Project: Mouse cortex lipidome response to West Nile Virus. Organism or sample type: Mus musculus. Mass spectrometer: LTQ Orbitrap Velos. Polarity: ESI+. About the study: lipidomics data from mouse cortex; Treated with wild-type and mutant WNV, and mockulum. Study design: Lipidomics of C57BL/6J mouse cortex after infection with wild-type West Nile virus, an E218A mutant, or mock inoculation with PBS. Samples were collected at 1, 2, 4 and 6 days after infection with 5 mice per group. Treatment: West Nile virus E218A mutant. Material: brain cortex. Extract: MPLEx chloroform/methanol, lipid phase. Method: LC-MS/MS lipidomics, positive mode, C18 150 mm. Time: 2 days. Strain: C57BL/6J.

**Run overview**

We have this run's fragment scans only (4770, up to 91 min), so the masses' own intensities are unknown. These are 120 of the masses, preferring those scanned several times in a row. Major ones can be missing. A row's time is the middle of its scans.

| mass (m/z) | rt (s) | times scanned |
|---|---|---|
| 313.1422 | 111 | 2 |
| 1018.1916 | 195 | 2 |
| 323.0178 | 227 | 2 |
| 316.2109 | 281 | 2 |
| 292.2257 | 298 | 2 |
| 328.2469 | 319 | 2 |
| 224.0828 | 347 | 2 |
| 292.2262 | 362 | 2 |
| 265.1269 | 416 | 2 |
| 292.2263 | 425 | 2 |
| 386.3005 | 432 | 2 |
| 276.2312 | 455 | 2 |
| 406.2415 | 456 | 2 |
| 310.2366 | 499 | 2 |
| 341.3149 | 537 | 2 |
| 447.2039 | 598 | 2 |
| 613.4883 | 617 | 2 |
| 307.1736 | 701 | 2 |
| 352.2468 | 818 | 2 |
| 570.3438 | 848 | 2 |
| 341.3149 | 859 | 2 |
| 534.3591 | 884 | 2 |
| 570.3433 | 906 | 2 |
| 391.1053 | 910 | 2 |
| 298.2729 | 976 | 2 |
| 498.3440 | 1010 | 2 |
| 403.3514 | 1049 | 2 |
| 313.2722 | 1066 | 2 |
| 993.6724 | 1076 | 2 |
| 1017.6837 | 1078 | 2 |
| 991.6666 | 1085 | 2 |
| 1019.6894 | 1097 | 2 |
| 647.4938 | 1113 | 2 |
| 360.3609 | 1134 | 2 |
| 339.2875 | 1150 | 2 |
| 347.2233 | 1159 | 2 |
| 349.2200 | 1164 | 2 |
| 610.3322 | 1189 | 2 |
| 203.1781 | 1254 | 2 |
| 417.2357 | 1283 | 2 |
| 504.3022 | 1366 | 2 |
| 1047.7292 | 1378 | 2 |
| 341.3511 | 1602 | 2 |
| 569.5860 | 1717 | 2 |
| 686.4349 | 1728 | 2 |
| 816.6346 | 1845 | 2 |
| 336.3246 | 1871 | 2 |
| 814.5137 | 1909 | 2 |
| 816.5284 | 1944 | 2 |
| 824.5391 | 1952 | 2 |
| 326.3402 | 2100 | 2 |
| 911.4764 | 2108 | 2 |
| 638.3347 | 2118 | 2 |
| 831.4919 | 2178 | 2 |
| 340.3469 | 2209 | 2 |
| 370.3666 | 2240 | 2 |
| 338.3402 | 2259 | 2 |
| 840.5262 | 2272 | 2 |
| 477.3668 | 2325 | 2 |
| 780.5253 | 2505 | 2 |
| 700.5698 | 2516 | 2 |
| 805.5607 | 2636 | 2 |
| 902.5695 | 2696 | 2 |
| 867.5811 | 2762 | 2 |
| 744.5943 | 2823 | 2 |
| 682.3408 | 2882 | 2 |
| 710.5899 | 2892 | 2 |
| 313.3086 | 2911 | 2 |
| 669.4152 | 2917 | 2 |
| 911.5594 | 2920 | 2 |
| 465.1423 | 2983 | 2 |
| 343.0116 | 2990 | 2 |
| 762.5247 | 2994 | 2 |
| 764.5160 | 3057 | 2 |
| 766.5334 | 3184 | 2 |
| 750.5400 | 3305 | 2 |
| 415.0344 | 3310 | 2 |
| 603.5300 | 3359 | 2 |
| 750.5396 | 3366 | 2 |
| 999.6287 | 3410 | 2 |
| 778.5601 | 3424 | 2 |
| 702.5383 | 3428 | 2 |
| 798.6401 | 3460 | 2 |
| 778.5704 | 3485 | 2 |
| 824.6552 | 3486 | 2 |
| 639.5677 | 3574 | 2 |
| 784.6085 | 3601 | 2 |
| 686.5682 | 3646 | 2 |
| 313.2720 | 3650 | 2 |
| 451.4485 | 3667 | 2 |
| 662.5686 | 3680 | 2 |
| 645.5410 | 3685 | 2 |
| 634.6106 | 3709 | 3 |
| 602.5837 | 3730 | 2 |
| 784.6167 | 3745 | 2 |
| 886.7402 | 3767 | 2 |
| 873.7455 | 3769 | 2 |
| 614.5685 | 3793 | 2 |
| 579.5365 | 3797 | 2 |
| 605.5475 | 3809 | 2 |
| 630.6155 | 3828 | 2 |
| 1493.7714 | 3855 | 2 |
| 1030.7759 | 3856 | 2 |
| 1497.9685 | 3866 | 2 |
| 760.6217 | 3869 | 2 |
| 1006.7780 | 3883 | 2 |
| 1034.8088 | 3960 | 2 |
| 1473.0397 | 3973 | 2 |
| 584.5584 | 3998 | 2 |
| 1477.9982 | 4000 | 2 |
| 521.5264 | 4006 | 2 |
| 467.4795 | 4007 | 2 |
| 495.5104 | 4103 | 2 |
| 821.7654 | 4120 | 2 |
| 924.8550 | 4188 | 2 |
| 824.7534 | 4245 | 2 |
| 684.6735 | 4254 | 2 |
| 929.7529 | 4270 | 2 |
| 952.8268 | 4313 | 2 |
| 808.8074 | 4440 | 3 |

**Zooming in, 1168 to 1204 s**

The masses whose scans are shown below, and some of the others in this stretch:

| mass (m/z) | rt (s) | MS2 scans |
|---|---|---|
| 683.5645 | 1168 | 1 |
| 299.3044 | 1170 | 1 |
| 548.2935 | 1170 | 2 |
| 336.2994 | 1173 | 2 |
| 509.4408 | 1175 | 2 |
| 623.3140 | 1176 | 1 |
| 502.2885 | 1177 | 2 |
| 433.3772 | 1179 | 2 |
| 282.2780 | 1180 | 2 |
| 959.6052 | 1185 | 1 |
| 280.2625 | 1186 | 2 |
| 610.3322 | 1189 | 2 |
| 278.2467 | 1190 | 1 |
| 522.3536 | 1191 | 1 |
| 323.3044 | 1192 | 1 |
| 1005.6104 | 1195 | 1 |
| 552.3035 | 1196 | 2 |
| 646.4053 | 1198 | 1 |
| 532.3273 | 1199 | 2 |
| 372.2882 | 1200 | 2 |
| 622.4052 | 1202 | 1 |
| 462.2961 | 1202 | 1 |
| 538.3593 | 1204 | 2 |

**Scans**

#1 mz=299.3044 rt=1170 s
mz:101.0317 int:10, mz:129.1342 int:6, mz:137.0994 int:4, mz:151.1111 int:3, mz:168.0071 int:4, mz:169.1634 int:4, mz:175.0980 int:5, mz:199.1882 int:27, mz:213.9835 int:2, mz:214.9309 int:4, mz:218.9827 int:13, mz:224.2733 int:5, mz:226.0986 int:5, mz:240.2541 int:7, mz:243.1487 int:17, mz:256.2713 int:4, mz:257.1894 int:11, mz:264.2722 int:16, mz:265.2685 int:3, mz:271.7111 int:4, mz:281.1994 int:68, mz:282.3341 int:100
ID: Tentative composition C18H39N2O+. A better scan would help confirm this. Some main peaks are unassigned, so the spectrum may be mixed.

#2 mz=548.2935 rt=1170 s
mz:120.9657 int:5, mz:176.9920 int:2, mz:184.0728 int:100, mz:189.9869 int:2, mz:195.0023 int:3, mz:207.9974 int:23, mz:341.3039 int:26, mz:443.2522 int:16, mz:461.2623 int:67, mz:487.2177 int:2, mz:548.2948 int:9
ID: Ion formula C24H48NNaO9P+; adduct and structure open. Confidence 0.98. Class: Glycerophospholipids.
Peak formulas, by exact mass:
- 548.2948 C24H48NNaO9P+ precursor
- 461.2623 C21H43NaO7P+ (C3H5NO2 lost)
- 443.2522 C21H41NaO6P+ (C3H7NO3 lost)
- 341.3039 C21H41O3+
- 207.9974 C3H8NNaO6P+

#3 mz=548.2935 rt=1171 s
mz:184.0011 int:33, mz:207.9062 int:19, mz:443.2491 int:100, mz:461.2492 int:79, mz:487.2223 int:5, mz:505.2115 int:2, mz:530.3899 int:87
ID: Ion formula C24H48NNaO9P+; adduct and structure open. A better scan would help confirm this.

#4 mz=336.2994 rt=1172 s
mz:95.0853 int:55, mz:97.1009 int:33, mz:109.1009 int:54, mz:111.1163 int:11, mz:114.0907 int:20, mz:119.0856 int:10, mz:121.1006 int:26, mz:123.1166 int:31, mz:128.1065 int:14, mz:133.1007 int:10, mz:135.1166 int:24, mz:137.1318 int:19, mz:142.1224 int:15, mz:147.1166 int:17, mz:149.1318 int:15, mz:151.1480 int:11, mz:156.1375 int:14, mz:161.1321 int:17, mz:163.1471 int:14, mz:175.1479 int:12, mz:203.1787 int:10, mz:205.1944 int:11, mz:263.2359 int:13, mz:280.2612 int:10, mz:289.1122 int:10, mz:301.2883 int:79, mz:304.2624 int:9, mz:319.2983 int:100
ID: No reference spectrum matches. Formula: undetermined. Small ions: 163.1471 C12H19+, 161.1321 C12H17+, 151.1480 C11H19+, 149.1318 C11H17+, 147.1166 C11H15+, 142.1224 C8H16NO+, 137.1318 C10H17+, 135.1166 C10H15+, 133.1007 C10H13+, 123.1166 C9H15+, 121.1006 C9H13+, 119.0856 C9H11+, 111.1163 C8H15+, 109.1009 C8H13+, 97.1009 C7H13+, 95.0853 C7H11+.

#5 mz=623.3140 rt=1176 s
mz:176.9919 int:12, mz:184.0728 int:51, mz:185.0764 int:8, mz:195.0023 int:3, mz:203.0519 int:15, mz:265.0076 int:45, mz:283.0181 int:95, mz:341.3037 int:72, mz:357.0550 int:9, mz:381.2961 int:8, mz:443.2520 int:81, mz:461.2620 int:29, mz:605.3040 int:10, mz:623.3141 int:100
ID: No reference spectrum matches. Formula: undetermined. Neutral losses: H2O to 605.3040, C6H10O5 to 461.2620, C6H12O6 to 443.2520.

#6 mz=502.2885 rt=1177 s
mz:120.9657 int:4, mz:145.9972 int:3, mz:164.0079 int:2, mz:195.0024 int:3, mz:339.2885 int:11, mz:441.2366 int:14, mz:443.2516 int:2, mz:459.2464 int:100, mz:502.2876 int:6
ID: C23H46NO7P, seen as [M+Na]+: LPE 18:1. The chain is known only by its carbons and double bonds. Belongs to lysophosphatidylethanolamine.
Peak formulas, by exact mass:
- 502.2876 C23H46NNaO7P+ precursor
- 459.2464 C21H41NaO7P+ (C2H5N lost)
- 441.2366 C21H39NaO6P+ (C2H7NO lost)
- 339.2885 C21H39O3+ (C2H7NNaO4P lost)
- 195.0024 C3H9NaO6P+
- 164.0079 C2H8NNaO4P+
- 145.9972 C2H6NNaO3P+

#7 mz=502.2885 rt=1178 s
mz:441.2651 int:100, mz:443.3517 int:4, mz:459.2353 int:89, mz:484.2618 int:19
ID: Ion formula C23H46NNaO7P+; adduct and structure open. A better scan would help confirm this.

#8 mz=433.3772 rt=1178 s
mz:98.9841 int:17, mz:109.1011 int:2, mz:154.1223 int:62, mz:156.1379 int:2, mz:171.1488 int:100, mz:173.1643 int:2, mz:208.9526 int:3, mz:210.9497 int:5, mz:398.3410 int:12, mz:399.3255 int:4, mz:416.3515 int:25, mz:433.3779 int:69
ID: Tentative composition C27H49N2O2+. Confidence 0.89.
Peak formulas, by exact mass:
- 433.3779 C27H49N2O2+ precursor
- 416.3515 C27H46NO2+ (NH3 lost)
- 398.3410 C27H44NO+ (H2O + NH3 lost)
- 171.1488 C9H19N2O+
- 154.1223 C9H16NO+

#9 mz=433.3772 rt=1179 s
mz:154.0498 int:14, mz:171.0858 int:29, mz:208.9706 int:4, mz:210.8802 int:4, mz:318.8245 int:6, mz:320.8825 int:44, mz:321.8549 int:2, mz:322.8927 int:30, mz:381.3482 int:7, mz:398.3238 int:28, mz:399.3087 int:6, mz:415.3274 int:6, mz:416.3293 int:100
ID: Tentative composition C27H49N2O2+. A better scan would help confirm this. Some main peaks are unassigned, so the spectrum may be mixed.

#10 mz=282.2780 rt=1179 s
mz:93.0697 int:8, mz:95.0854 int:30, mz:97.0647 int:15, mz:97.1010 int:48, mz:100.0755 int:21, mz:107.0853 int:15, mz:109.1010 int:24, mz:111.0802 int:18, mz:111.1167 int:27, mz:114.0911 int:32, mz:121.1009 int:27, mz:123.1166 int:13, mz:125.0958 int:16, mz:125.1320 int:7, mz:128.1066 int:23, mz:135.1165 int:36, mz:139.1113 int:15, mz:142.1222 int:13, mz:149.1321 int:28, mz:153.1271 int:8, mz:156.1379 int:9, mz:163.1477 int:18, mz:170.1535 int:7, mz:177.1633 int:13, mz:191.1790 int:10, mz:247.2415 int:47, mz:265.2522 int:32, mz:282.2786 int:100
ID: A weak lead: FA 18:1 amide, C18H35NO, [M+H]+. Confidence 0.53.
Peak formulas, by exact mass:
- 282.2786 C18H36NO+ precursor
- 265.2522 C18H33O+ (NH3 lost)
- 247.2415 C18H31+ (H2O + NH3 lost)
- 170.1535 C10H20NO+ (C8H16 lost)
- 156.1379 C9H18NO+ (C9H18 lost)
- 153.1271 C10H17O+ (C8H19N lost)
- 149.1321 C11H17+
- 142.1222 C8H16NO+ (C10H20 lost)
- 139.1113 C9H15O+ (C9H21N lost)
- 135.1165 C10H15+
- 128.1066 C7H14NO+ (C11H22 lost)
- 125.1320 C9H17+ (C9H19NO lost)
- 125.0958 C8H13O+ (C10H23N lost)
- 123.1166 C9H15+ (C9H21NO lost)
- 121.1009 C9H13+
- 114.0911 C6H12NO+ (C12H24 lost)
- 111.1167 C8H15+ (C10H21NO lost)
- 111.0802 C7H11O+ (C11H25N lost)
- 109.1010 C8H13+ (C10H23NO lost)
- 107.0853 C8H11+
- 100.0755 C5H10NO+ (C13H26 lost)
- 97.1010 C7H13+ (C11H23NO lost)
- 97.0647 C6H9O+ (C12H27N lost)
- 95.0854 C7H11+ (C11H25NO lost)
- 93.0697 C7H9+

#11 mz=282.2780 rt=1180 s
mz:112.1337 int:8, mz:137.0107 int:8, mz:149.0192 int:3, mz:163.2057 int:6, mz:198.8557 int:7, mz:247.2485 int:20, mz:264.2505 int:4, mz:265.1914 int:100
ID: Tentative composition C18H36NO+.

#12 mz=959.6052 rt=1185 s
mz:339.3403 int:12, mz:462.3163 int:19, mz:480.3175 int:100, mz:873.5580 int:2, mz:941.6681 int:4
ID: Probably LPE 18:1, C23H46NO7P, as [2M+H]+. This ion alone may not settle the call. Confidence 0.78.
Peak formulas, by exact mass:
- 480.3175 C23H46NO9+

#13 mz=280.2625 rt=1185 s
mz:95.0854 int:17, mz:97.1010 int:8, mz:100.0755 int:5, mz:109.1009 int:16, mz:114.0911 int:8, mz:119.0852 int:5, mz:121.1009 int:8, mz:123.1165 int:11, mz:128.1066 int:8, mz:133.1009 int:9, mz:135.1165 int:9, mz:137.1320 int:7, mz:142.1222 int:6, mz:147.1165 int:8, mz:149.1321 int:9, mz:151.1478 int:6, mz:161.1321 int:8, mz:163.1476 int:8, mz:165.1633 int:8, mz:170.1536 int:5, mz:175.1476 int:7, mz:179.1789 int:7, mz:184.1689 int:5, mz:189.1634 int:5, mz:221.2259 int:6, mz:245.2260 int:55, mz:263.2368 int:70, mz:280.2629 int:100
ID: Probably FA 18:2 amide, C18H33NO, as [M+H]+. Confidence 0.71.
Peak formulas, by exact mass:
- 280.2629 C18H34NO+ precursor
- 263.2368 C18H31O+ (NH3 lost)
- 245.2260 C18H29+ (H2O + NH3 lost)
- 221.2259 C16H29+ (C2H5NO lost)
- 184.1689 C11H22NO+ (C7H12 lost)
- 179.1789 C13H23+ (C5H11NO lost)
- 170.1536 C10H20NO+ (C8H14 lost)
- 165.1633 C12H21+ (C6H13NO lost)
- 163.1476 C12H19+ (C6H15NO lost)
- 151.1478 C11H19+ (C7H15NO lost)
- 149.1321 C11H17+ (C7H17NO lost)
- 147.1165 C11H15+
- 142.1222 C8H16NO+ (C10H18 lost)
- 137.1320 C10H17+ (C8H17NO lost)
- 135.1165 C10H15+ (C8H19NO lost)
- 133.1009 C10H13+
- 128.1066 C7H14NO+ (C11H20 lost)
- 123.1165 C9H15+ (C9H19NO lost)
- 121.1009 C9H13+ (C9H21NO lost)
- 119.0852 C9H11+
- 114.0911 C6H12NO+ (C12H22 lost)
- 109.1009 C8H13+ (C10H21NO lost)
- 100.0755 C5H10NO+ (C13H24 lost)
- 97.1010 C7H13+ (C11H21NO lost)
- 95.0854 C7H11+ (C11H23NO lost)

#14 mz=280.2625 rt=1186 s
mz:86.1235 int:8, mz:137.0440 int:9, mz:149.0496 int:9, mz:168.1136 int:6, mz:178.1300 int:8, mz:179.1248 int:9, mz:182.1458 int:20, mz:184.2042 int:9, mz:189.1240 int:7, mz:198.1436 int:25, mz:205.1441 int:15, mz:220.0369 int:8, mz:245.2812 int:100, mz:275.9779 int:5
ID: Ion formula C18H34NO+; adduct and structure open. A better scan would help confirm this. Some main peaks are unassigned, so the spectrum may be mixed.

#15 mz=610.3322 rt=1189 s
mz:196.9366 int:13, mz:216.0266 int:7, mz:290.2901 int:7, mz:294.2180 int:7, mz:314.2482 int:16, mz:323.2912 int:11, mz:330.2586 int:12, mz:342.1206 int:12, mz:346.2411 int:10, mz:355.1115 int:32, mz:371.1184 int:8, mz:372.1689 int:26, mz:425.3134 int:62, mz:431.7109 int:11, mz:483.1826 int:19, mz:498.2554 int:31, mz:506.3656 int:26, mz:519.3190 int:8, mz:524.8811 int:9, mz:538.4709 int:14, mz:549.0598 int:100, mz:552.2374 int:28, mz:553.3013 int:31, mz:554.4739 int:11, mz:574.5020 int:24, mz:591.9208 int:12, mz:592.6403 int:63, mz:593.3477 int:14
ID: Likely siloxane background ion. A better scan would help confirm this. Confidence 0.93.

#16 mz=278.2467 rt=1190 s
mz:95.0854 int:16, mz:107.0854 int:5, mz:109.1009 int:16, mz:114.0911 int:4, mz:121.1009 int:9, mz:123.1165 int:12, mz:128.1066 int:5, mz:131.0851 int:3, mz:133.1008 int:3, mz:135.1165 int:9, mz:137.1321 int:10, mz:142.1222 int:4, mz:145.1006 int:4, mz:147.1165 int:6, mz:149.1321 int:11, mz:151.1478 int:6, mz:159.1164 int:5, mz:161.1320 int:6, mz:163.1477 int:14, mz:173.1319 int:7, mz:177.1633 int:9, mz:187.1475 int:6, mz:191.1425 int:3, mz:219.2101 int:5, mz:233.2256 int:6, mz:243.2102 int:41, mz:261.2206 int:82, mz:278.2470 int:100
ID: Ion formula C18H32NO+; adduct and structure open. Confidence 0.98.
Peak formulas, by exact mass:
- 278.2470 C18H32NO+ precursor
- 261.2206 C18H29O+ (NH3 lost)
- 243.2102 C18H27+ (H2O + NH3 lost)
- 233.2256 C17H29+ (CH3NO lost)
- 219.2101 C16H27+ (C2H5NO lost)
- 191.1425 C13H19O+ (C5H13N lost)
- 177.1633 C13H21+ (C5H11NO lost)
- 163.1477 C12H19+ (C6H13NO lost)
- 161.1320 C12H17+ (C6H15NO lost)
- 151.1478 C11H19+ (C7H13NO lost)
- 149.1321 C11H17+ (C7H15NO lost)
- 147.1165 C11H15+ (C7H17NO lost)
- 145.1006 C11H13+
- 142.1222 C8H16NO+ (C10H16 lost)
- 137.1321 C10H17+ (C8H15NO lost)
- 135.1165 C10H15+ (C8H17NO lost)
- 131.0851 C10H11+
- 128.1066 C7H14NO+ (C11H18 lost)
- 123.1165 C9H15+ (C9H17NO lost)
- 121.1009 C9H13+ (C9H19NO lost)
- 114.0911 C6H12NO+ (C12H20 lost)
- 109.1009 C8H13+ (C10H19NO lost)
- 107.0854 C8H11+ (C10H21NO lost)
- 95.0854 C7H11+ (C11H21NO lost)

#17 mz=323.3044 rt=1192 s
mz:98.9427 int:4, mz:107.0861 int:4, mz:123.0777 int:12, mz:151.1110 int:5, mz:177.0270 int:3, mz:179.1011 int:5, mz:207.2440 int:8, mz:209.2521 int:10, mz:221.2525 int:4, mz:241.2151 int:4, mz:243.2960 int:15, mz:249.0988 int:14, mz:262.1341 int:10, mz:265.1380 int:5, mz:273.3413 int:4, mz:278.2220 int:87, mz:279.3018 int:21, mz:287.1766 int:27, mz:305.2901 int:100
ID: Tentative composition C20H39N2O+. A better scan would help confirm this. Some main peaks are unassigned, so the spectrum may be mixed.

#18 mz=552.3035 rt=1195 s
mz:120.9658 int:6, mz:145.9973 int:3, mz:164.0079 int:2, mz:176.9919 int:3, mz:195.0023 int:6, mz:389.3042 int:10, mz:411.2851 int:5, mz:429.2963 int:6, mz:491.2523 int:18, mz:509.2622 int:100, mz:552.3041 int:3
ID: A weak lead: LPE 22:4, C27H48NO7P, [M+Na]+. Confidence 0.57.
Peak formulas, by exact mass:
- 552.3041 C27H48NNaO7P+ precursor
- 509.2622 C25H43NaO7P+ (C2H5N lost)
- 491.2523 C25H41NaO6P+ (C2H7NO lost)
- 411.2851 C25H40NaO3+ (C2H8NO4P lost)
- 389.3042 C25H41O3+ (C2H7NNaO4P lost)
- 195.0023 C3H9NaO6P+

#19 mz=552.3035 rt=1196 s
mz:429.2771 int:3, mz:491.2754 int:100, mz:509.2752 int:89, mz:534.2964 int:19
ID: A weak lead: LPE 22:4, C27H48NO7P, [M+Na]+. A better scan would help confirm this. Confidence 0.54.
Peak formulas, by exact mass:
- 534.2964 C27H46NNaO6P+ (H2O lost)
- 491.2754 C25H43NNaO5P+•

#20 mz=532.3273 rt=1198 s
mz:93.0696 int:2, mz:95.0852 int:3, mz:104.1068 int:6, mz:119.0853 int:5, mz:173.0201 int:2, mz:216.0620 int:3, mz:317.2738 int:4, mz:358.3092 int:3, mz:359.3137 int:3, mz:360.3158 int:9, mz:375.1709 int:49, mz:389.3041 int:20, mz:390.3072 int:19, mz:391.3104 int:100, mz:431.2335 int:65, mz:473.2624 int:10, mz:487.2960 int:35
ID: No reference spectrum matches. Formula: undetermined. Neutral losses: C2H8NO4P to 391.3104. Small ions: 104.1068 C5H14NO+.

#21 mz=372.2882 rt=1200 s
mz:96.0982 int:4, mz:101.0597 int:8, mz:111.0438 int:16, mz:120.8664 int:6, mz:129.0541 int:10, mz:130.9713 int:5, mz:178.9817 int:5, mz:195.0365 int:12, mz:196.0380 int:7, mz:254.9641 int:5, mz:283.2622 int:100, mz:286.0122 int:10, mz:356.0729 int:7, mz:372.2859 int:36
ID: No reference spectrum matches. Formula candidates: C24H38NO2+ 0.71. The first would be C24H37NO2 as [M+H]+. Under C24H38NO2+: assigned ions: 283.2622 C18H35O2+, 111.0438 C6H7O2+, 101.0597 C5H9O2+.

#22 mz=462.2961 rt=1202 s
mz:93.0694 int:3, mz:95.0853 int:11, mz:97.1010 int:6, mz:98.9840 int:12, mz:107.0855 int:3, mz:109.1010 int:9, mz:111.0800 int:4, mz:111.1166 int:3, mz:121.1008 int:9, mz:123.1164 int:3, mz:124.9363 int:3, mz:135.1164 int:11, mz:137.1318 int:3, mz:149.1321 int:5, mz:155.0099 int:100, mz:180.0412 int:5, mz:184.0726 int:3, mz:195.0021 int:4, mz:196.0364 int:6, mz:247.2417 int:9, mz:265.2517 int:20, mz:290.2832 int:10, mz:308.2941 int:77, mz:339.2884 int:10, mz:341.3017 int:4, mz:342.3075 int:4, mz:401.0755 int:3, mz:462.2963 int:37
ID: Formula C23H44NO6P ([M+H]+), rings plus double bonds: 3. No structure assigned.
Peak formulas, by exact mass:
- 462.2963 C23H45NO6P+ precursor
- 339.2884 C21H39O3+ (C2H6NO3P lost)
- 308.2941 C20H38NO+ (C3H7O5P lost)
- 290.2832 C20H36N+ (C3H9O6P lost)
- 265.2517 C18H33O+ (C5H12NO5P lost)
- 247.2417 C18H31+
- 196.0364 C5H11NO5P+
- 180.0412 C5H11NO4P+
- 155.0099 C3H8O5P+
- 149.1321 C11H17+
- 135.1164 C10H15+
- 121.1008 C9H13+
- 109.1010 C8H13+
- 98.9840 H4O4P+
- 97.1010 C7H13+
- 95.0853 C7H11+

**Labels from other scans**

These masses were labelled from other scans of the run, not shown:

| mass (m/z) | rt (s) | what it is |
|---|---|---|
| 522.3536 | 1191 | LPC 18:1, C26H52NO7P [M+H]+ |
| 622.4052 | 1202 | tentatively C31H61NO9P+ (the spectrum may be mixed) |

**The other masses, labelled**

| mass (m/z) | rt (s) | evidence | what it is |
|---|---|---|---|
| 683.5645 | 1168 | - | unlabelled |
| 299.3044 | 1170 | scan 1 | tentatively C18H39N2O+ (the spectrum may be mixed) |
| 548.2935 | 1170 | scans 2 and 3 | C24H48NNaO9P+ |
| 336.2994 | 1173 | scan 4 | unlabelled |
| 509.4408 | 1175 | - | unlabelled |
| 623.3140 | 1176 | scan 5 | unlabelled |
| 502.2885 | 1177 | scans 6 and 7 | putatively LPE 18:1, C23H46NO7P [M+Na]+ |
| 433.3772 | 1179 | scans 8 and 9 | tentatively C27H49N2O2+ |
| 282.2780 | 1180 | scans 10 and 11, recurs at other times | tentatively FA 18:1 amide, C18H35NO [M+H]+, usually a lab contaminant (perhaps background, or a peak's tail) |
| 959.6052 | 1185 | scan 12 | likely LPE 18:1, C23H46NO7P [2M+H]+ |
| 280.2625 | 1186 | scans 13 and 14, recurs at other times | likely FA 18:2 amide, C18H33NO [M+H]+ (perhaps background, or a peak's tail) |
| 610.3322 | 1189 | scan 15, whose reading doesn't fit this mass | unlabelled |
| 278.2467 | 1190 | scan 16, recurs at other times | C18H32NO+ (perhaps background, or a peak's tail) |
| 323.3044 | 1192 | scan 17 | tentatively C20H39N2O+ (the spectrum may be mixed) |
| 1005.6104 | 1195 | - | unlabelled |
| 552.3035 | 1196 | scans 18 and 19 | tentatively LPE 22:4, C27H48NO7P [M+Na]+ |
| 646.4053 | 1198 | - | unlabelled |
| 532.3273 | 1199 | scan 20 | unlabelled |
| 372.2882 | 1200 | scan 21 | unlabelled |
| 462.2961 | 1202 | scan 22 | probably C23H44NO6P [M+H]+ |
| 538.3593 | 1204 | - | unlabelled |